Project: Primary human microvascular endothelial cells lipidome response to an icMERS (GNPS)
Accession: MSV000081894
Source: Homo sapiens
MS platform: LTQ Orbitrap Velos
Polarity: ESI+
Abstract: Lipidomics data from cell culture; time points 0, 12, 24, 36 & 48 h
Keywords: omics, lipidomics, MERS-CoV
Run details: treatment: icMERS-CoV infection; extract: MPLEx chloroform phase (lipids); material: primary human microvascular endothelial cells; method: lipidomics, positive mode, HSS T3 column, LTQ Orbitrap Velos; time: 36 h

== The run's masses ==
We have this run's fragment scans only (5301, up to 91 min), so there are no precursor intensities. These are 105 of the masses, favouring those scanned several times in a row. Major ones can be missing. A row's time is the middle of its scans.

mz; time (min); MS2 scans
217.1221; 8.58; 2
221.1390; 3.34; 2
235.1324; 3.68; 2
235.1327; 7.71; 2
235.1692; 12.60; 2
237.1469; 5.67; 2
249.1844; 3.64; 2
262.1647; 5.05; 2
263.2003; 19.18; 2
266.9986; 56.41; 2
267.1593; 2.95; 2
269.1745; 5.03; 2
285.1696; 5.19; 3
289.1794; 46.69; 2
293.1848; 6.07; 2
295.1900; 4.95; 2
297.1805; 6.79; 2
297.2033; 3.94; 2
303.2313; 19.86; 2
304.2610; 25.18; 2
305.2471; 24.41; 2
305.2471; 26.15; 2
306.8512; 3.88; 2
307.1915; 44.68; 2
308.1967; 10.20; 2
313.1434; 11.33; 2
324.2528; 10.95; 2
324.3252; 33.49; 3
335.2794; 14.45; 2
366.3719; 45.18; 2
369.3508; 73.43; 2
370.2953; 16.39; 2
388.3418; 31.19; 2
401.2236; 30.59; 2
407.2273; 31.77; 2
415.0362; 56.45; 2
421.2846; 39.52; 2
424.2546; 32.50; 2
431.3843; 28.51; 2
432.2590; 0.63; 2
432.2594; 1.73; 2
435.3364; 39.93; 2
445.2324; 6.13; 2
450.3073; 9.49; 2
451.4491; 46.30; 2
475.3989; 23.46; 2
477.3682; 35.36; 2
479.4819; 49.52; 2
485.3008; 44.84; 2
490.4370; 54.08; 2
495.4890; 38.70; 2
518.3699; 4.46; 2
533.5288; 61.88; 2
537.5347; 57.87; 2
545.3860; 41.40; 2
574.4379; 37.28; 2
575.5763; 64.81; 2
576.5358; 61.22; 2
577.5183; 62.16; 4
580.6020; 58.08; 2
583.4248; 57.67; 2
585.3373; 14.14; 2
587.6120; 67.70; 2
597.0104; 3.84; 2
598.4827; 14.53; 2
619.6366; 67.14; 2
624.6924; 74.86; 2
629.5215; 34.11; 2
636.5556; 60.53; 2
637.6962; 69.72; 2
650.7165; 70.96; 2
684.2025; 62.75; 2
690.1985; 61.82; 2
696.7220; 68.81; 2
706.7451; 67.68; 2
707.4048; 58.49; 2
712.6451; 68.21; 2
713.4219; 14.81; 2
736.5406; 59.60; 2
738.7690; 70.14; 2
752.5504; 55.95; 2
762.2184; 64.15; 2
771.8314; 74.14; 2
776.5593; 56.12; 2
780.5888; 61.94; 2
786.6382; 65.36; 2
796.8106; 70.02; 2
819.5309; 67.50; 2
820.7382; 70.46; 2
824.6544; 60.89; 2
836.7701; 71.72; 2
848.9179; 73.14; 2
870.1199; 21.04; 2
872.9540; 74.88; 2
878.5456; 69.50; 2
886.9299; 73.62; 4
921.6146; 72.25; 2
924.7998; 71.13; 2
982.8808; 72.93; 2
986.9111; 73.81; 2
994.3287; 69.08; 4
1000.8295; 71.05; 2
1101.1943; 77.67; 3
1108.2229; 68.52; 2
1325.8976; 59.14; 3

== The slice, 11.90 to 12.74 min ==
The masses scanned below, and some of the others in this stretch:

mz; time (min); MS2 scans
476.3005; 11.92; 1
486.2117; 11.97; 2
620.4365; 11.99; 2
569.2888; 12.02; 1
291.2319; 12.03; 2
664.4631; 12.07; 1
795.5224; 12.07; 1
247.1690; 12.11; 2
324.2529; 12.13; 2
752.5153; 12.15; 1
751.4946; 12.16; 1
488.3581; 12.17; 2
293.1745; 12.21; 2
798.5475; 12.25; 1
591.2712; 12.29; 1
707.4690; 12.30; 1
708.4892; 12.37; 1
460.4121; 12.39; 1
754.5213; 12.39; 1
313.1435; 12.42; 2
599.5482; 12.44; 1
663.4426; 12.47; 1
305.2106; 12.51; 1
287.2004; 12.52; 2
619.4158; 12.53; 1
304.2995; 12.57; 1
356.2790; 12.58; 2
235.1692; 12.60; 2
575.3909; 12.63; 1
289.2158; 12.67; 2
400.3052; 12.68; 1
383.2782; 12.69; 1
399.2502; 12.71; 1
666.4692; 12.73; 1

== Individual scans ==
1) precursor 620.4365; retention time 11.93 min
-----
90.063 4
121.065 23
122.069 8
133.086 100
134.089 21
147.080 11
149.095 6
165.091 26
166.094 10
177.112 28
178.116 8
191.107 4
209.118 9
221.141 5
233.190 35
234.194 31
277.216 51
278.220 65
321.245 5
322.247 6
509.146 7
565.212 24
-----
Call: Likely formula C32H58O10 ([M+NH4]+, ion C32H62NO10+). Confidence 0.97.
Fragment ions:
- 277.216 C18H29O2+
- 233.190 C16H25O+
- 209.118 C12H17O3+
- 191.107 C12H15O2+
- 177.112 C8H17O4+
- 165.091 C10H13O2+
- 149.095 C10H13O+
- 147.080 C10H11O+
- 133.086 C6H13O3+
- 121.065 C8H9O+
Ranked candidates for C32H58O10 [M+NH4]+:
- Igepal CA, CC(C)(C)CC(C)(C)c1ccc(OCCOCCOCCOCCOCCOCCOCCOCCOCCO)cc1: 0.44
- CCCCCCCCc1ccc(OCCOCCOCCOCCOCCOCCOCCOCCOCCO)cc1: 0.08
- something else: 0.48

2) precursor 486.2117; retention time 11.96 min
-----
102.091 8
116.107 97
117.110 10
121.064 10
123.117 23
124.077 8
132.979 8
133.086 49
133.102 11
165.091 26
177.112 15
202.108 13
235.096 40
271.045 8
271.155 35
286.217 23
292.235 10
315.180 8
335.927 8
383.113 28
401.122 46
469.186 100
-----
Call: Tentative composition C26H32NO8+. Confidence 0.73.
Fragment ions:
- 469.186 C26H29O8+ loss of NH3
- 401.122 C21H21O8+ loss of C5H11N
- 383.113 C21H19O7+
- 315.180 C16H27O6+
- 286.217 C19H28NO+
- 271.155 C14H23O5+
- 271.045 C11H11O8+
- 235.096 C13H15O4+
- 202.108 C9H16NO4+
- 177.112 C8H17O4+
- 165.091 C10H13O2+
- 133.102 C10H13+
- 133.086 C6H13O3+
- 123.117 C9H15+
- 121.064 C8H9O+

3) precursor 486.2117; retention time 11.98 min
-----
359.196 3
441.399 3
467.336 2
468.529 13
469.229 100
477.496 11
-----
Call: Tentative composition C26H32NO8+. This scan alone may not settle the call. Some main peaks are unassigned, so the spectrum may be mixed.

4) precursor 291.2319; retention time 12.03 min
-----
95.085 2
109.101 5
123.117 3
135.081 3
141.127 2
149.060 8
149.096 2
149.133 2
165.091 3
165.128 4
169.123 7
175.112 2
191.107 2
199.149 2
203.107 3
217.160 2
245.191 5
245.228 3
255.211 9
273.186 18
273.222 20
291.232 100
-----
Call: Likely formula C19H30O2 ([M+H]+, ion C19H31O2+). Confidence 0.77.
Fragment ions:
- 291.232 C19H31O2+ (precursor)
- 273.222 C19H29O+ loss of H2O
- 255.211 C19H27+ loss of 2 H2O
- 245.191 C17H25O+ loss of C2H6O
- 191.107 C12H15O2+
- 175.112 C12H15O+
- 169.123 C10H17O2+
- 165.128 C11H17O+
- 165.091 C10H13O2+
- 149.133 C11H17+
- 149.096 C10H13O+
- 149.060 C9H9O2+
- 141.127 C9H17O+
- 135.081 C9H11O+
- 123.117 C9H15+
- 109.101 C8H13+
- 95.085 C7H11+

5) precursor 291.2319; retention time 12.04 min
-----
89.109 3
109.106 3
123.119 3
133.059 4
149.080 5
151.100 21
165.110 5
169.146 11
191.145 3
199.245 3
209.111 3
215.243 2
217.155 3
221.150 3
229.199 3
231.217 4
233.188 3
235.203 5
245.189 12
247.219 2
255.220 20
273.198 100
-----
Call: Composition C19H31O2+; not identified further. This scan alone may not settle the call. Some main peaks are unassigned, so the spectrum may be mixed.

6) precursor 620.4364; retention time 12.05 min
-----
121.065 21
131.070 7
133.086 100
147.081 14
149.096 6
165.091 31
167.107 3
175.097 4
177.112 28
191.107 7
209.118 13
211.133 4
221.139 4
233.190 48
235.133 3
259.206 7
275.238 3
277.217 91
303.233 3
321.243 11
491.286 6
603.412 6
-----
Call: Likely formula C32H58O10 ([M+NH4]+, ion C32H62NO10+). Confidence 1.00. Class: Benzene and substituted derivatives.
Fragment ions:
- 603.412 C32H59O10+ loss of NH3
- 491.286 C24H43O10+
- 321.243 C20H33O3+
- 277.217 C18H29O2+
- 259.206 C18H27O+
- 233.190 C16H25O+
- 221.139 C10H21O5+
- 209.118 C12H17O3+
- 191.107 C12H15O2+
- 177.112 C8H17O4+
- 165.091 C10H13O2+
- 149.096 C10H13O+
- 147.081 C10H11O+
- 133.086 C6H13O3+
- 131.070 C6H11O3+
- 121.065 C8H9O+
Ranked candidates for C32H58O10 [M+NH4]+:
- Igepal CA, CC(C)(C)CC(C)(C)c1ccc(OCCOCCOCCOCCOCCOCCOCCOCCOCCO)cc1: 0.44
- CCCCCCCCc1ccc(OCCOCCOCCOCCOCCOCCOCCOCCOCCO)cc1: 0.14
- something else: 0.42

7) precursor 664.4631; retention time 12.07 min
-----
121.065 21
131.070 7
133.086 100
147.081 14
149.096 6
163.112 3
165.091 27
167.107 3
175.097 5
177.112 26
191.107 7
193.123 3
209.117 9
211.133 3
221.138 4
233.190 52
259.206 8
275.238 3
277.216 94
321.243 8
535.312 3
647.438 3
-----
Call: Likely formula C34H62O11 ([M+NH4]+, ion C34H66NO11+). Confidence 0.97. Class: Benzene and substituted derivatives.
Fragment ions:
- 321.243 C20H33O3+
- 277.216 C18H29O2+
- 259.206 C18H27O+
- 233.190 C16H25O+
- 221.138 C10H21O5+
- 209.117 C12H17O3+
- 191.107 C12H15O2+
- 177.112 C8H17O4+
- 175.097 C8H15O4+
- 165.091 C10H13O2+
- 149.096 C10H13O+
- 147.081 C10H11O+
- 133.086 C6H13O3+
- 131.070 C6H11O3+
- 121.065 C8H9O+
Ranked candidates for C34H62O11 [M+NH4]+:
- Oxtoxynol-10, CC(C)(C)CC(C)(C)c1ccc(OCCOCCOCCOCCOCCOCCOCCOCCOCCOCCO)cc1: 0.47
- CCCCCCCCc1ccc(OCCOCCOCCOCCOCCOCCOCCOCCOCCOCCO)cc1: 0.09
- CCCCCC(C)(C)c1ccc(OCCOCCOCCOCCOCCOCCOCCOCCOCCOCCO)cc1: 0.03
- something else: 0.41

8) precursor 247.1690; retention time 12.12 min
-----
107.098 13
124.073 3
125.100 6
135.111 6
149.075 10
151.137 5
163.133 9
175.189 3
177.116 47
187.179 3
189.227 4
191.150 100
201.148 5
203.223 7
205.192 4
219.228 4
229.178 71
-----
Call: Composition C16H23O2+; not identified further. This scan alone may not settle the call. Some main peaks are unassigned, so the spectrum may be mixed.

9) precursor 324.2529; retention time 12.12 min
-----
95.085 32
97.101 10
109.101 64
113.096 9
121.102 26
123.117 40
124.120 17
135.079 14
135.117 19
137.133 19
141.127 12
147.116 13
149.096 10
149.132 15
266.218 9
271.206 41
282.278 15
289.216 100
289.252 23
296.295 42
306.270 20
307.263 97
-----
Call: Tentative composition C19H34NO3+. Confidence 0.75.
Fragment ions:
- 289.216 C19H29O2+ loss of H2O + NH3
- 271.206 C19H27O+ loss of 2 H2O + NH3
- 149.132 C11H17+
- 149.096 C10H13O+
- 141.127 C9H17O+
- 137.133 C10H17+
- 135.117 C10H15+
- 123.117 C9H15+
- 121.102 C9H13+
- 113.096 C7H13O+
- 109.101 C8H13+
- 97.101 C7H13+
- 95.085 C7H11+

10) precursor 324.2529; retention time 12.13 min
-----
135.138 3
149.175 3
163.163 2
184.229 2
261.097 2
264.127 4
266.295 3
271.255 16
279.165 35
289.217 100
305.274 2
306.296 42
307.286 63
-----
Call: Composition C19H34NO3+; not identified further. Some main peaks are unassigned, so the spectrum may be mixed.

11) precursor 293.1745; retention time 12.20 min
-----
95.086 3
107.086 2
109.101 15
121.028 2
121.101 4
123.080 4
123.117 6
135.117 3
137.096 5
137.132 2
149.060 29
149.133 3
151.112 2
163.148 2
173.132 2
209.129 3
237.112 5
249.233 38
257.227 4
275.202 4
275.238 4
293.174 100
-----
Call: Tentative composition C17H25O4+. Confidence 0.84.
Fragment ions:
- 293.174 C17H25O4+ (precursor)
- 237.112 C13H17O4+ loss of C4H8
- 173.132 C13H17+
- 163.148 C12H19+
- 151.112 C10H15O+
- 149.133 C11H17+
- 149.060 C9H9O2+
- 137.132 C10H17+
- 137.096 C9H13O+
- 135.117 C10H15+
- 123.117 C9H15+
- 123.080 C8H11O+
- 121.101 C9H13+
- 121.028 C7H5O2+
- 109.101 C8H13+
- 107.086 C8H11+
- 95.086 C7H11+

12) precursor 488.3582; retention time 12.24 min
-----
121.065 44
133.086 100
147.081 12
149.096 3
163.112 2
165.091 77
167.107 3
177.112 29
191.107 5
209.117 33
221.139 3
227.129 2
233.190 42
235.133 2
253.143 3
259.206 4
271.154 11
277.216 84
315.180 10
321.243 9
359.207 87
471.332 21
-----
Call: Likely CC(C)(C)CC(C)(C)c1ccc(OCCOCCOCCOCCOCCOCCO)cc1 (C26H46O7, [M+NH4]+). Confidence 0.73. Class: Benzene and substituted derivatives.
Fragment ions:
- 471.332 C26H47O7+ loss of NH3
- 359.207 C18H31O7+
- 315.180 C16H27O6+
- 271.154 C14H23O5+
- 233.190 C16H25O+
- 209.117 C12H17O3+
- 191.107 C12H15O2+
- 165.091 C10H13O2+
- 147.081 C10H11O+
- 121.065 C8H9O+
Ranked candidates for C26H46O7 [M+NH4]+:
- CC(C)(C)CC(C)(C)c1ccc(OCCOCCOCCOCCOCCOCCO)cc1: 0.73
- something else: 0.27

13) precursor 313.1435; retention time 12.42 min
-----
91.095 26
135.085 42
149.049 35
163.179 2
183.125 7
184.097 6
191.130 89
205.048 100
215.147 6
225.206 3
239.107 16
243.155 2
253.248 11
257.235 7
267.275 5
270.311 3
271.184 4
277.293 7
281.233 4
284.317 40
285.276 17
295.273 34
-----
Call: Composition C19H21O4+; not identified further. This scan alone may not settle the call.

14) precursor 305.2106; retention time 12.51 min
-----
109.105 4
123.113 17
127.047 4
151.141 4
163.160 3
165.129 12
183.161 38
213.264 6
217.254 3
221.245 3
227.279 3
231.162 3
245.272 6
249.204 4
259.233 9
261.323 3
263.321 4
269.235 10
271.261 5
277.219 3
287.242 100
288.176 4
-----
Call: Composition C19H29O3+; not identified further. This scan alone may not settle the call.

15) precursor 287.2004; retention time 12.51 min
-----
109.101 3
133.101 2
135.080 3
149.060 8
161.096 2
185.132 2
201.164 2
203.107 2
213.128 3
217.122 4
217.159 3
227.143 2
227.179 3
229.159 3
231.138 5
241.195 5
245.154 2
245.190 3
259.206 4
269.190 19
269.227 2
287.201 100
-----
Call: Composition C19H27O2+; not identified further. Confidence 1.00.
Fragment ions:
- 287.201 C19H27O2+ (precursor)
- 269.190 C19H25O+ loss of H2O
- 259.206 C18H27O+ loss of CO
- 245.190 C17H25O+ loss of C2H2O
- 245.154 C16H21O2+ loss of C3H6
- 241.195 C18H25+ loss of CH2O2
- 231.138 C15H19O2+ loss of C4H8
- 229.159 C16H21O+ loss of C3H6O
- 227.179 C17H23+ loss of C2H4O2
- 227.143 C16H19O+ loss of C3H8O
- 217.159 C15H21O+ loss of C4H6O
- 217.122 C14H17O2+ loss of C5H10
- 213.128 C15H17O+ loss of C4H10O
- 203.107 C13H15O2+ loss of C6H12
- 201.164 C15H21+ loss of C4H6O2
- 185.132 C14H17+
- 161.096 C11H13O+
- 149.060 C9H9O2+
- 135.080 C9H11O+
- 133.101 C10H13+
- 109.101 C8H13+

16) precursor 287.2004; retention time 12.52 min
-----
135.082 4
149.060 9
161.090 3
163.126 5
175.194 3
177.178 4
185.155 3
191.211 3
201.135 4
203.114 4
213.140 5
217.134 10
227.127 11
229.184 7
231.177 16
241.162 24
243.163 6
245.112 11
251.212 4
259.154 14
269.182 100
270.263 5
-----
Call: Composition C19H27O2+; not identified further. This scan alone may not settle the call. Some main peaks are unassigned, so the spectrum may be mixed.

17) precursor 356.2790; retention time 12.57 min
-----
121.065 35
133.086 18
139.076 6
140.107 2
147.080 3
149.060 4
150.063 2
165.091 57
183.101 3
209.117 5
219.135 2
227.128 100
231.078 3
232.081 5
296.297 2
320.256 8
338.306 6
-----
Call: Tentatively CC(C)(C)CC(C)(C)c1ccc(OCCOCCOCCO)cc1 (C20H34O4, [M+NH4]+). Confidence 0.52. Class: Benzene and substituted derivatives.
Fragment ions:
- 227.128 C12H19O4+
- 165.091 C10H13O2+
- 149.060 C9H9O2+
- 139.076 C8H11O2+
- 121.065 C8H9O+
Ranked candidates for C20H34O4 [M+NH4]+:
- CC(C)(C)CC(C)(C)c1ccc(OCCOCCOCCO)cc1: 0.52
- CCCCCC(C)(C)c1ccc(OCCOCCOCCO)cc1: 0.06
- something else: 0.42

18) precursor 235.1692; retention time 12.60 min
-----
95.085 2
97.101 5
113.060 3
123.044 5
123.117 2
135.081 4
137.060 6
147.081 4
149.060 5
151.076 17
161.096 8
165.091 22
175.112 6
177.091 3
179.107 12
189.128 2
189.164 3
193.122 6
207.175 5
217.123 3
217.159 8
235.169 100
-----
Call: Likely formula C15H22O2 ([M+H]+, ion C15H23O2+). Confidence 0.94. Class: Organooxygen compounds.
Fragment ions:
- 235.169 C15H23O2+ (precursor)
- 217.159 C15H21O+ loss of H2O
- 207.175 C14H23O+ loss of CO
- 193.122 C12H17O2+ loss of C3H6
- 189.164 C14H21+ loss of CH2O2
- 189.128 C13H17O+ loss of C2H6O
- 179.107 C11H15O2+ loss of C4H8
- 177.091 C11H13O2+ loss of C4H10
- 175.112 C12H15O+ loss of C3H8O
- 165.091 C10H13O2+ loss of C5H10
- 161.096 C11H13O+ loss of C4H10O
- 151.076 C9H11O2+ loss of C6H12
- 149.060 C9H9O2+ loss of C6H14
- 147.081 C10H11O+ loss of C5H12O
- 137.060 C8H9O2+ loss of C7H14
- 135.081 C9H11O+
- 123.117 C9H15+
- 123.044 C7H7O2+
- 113.060 C6H9O2+
- 97.101 C7H13+
- 95.085 C7H11+

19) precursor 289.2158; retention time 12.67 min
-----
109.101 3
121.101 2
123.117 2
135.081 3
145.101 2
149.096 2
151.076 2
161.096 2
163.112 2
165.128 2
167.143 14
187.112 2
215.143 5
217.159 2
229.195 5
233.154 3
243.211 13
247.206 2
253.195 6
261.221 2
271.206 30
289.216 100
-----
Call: Composition C19H29O2+; not identified further. Confidence 1.00.
Fragment ions:
- 289.216 C19H29O2+ (precursor)
- 271.206 C19H27O+ loss of H2O
- 261.221 C18H29O+ loss of CO
- 253.195 C19H25+ loss of 2 H2O
- 247.206 C17H27O+ loss of C2H2O
- 243.211 C18H27+ loss of CH2O2
- 233.154 C15H21O2+ loss of C4H8
- 229.195 C17H25+ loss of C2H4O2
- 217.159 C15H21O+ loss of C4H8O
- 215.143 C15H19O+ loss of C4H10O
- 187.112 C13H15O+
- 167.143 C11H19O+
- 165.128 C11H17O+
- 163.112 C11H15O+
- 161.096 C11H13O+
- 151.076 C9H11O2+
- 149.096 C10H13O+
- 145.101 C11H13+
- 135.081 C9H11O+
- 123.117 C9H15+
- 121.101 C9H13+
- 109.101 C8H13+

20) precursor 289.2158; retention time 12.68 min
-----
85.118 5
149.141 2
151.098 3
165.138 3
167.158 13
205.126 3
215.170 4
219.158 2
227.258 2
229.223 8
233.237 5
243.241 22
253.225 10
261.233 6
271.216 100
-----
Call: Composition C19H29O2+; not identified further. This scan alone may not settle the call. Some main peaks are unassigned, so the spectrum may be mixed.

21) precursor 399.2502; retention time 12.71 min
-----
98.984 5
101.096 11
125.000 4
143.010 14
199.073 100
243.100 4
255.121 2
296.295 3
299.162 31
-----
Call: Putatively Tri(butoxyethyl)phosphate (C18H39O7P, [M+H]+): CCCCOCCOP(=O)(OCCOCCCC)OCCOCCCC. (Organic acids and derivatives > Organic phosphoric acids and derivatives).
Fragment ions:
- 299.162 C12H28O6P+
- 243.100 C8H20O6P+
- 199.073 C6H16O5P+
- 143.010 C2H8O5P+
- 125.000 C2H6O4P+
- 101.096 C6H13O+
- 98.984 H4O4P+

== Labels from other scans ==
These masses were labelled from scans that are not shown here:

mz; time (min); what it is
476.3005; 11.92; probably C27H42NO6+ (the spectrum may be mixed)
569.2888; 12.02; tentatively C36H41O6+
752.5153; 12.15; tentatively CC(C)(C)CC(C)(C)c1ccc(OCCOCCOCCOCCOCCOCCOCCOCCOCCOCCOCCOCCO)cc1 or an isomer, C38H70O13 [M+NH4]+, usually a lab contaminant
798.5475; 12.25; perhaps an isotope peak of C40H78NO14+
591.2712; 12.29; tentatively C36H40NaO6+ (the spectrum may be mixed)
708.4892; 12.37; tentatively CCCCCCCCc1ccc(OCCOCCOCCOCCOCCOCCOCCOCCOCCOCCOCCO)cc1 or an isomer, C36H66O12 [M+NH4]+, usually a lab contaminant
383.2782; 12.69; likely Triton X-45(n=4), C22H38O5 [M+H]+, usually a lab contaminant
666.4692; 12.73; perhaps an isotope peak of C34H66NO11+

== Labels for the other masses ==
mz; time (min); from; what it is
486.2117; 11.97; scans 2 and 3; tentatively C26H32NO8+
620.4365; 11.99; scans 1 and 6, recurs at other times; probably C32H58O10 [M+NH4]+ (perhaps background, or a peak's tail)
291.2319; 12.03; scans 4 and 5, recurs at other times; probably C19H30O2 [M+H]+ (perhaps background, or a peak's tail)
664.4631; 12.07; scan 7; probably C34H62O11 [M+NH4]+
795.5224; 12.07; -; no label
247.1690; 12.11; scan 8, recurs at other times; probably C16H23O2+ (the spectrum may be mixed) (perhaps background, or a peak's tail)
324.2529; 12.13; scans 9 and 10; tentatively C19H34NO3+
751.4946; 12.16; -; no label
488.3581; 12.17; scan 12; likely CC(C)(C)CC(C)(C)c1ccc(OCCOCCOCCOCCOCCOCCO)cc1, C26H46O7 [M+NH4]+, usually a lab contaminant
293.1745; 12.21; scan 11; tentatively C17H25O4+
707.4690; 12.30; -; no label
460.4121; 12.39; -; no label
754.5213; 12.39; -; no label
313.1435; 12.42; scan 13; probably C19H21O4+
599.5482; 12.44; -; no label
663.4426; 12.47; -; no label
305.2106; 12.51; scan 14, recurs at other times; probably C19H29O3+ (perhaps background, or a peak's tail)
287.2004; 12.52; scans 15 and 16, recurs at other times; C19H27O2+ (perhaps background, or a peak's tail)
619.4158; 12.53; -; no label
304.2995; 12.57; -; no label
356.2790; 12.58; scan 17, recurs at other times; tentatively CC(C)(C)CC(C)(C)c1ccc(OCCOCCOCCO)cc1, C20H34O4 [M+NH4]+, usually a lab contaminant (perhaps background, or a peak's tail)
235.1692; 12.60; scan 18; probably C15H22O2 [M+H]+
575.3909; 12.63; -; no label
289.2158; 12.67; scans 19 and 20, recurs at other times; C19H29O2+ (perhaps background, or a peak's tail)
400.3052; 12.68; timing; probably [M+NH4]+ of the molecule that gives 383.2782 (likely Triton X-45(n=4)), usually a lab contaminant
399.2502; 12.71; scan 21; putatively Tri(butoxyethyl)phosphate, C18H39O7P [M+H]+, usually a lab contaminant

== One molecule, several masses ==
- At 12.69 min, 2 masses probably come from one molecule, likely Triton X-45(n=4) (C22H38O5), usually a lab contaminant: 383.2782 [M+H]+ and 400.3052 [M+NH4]+.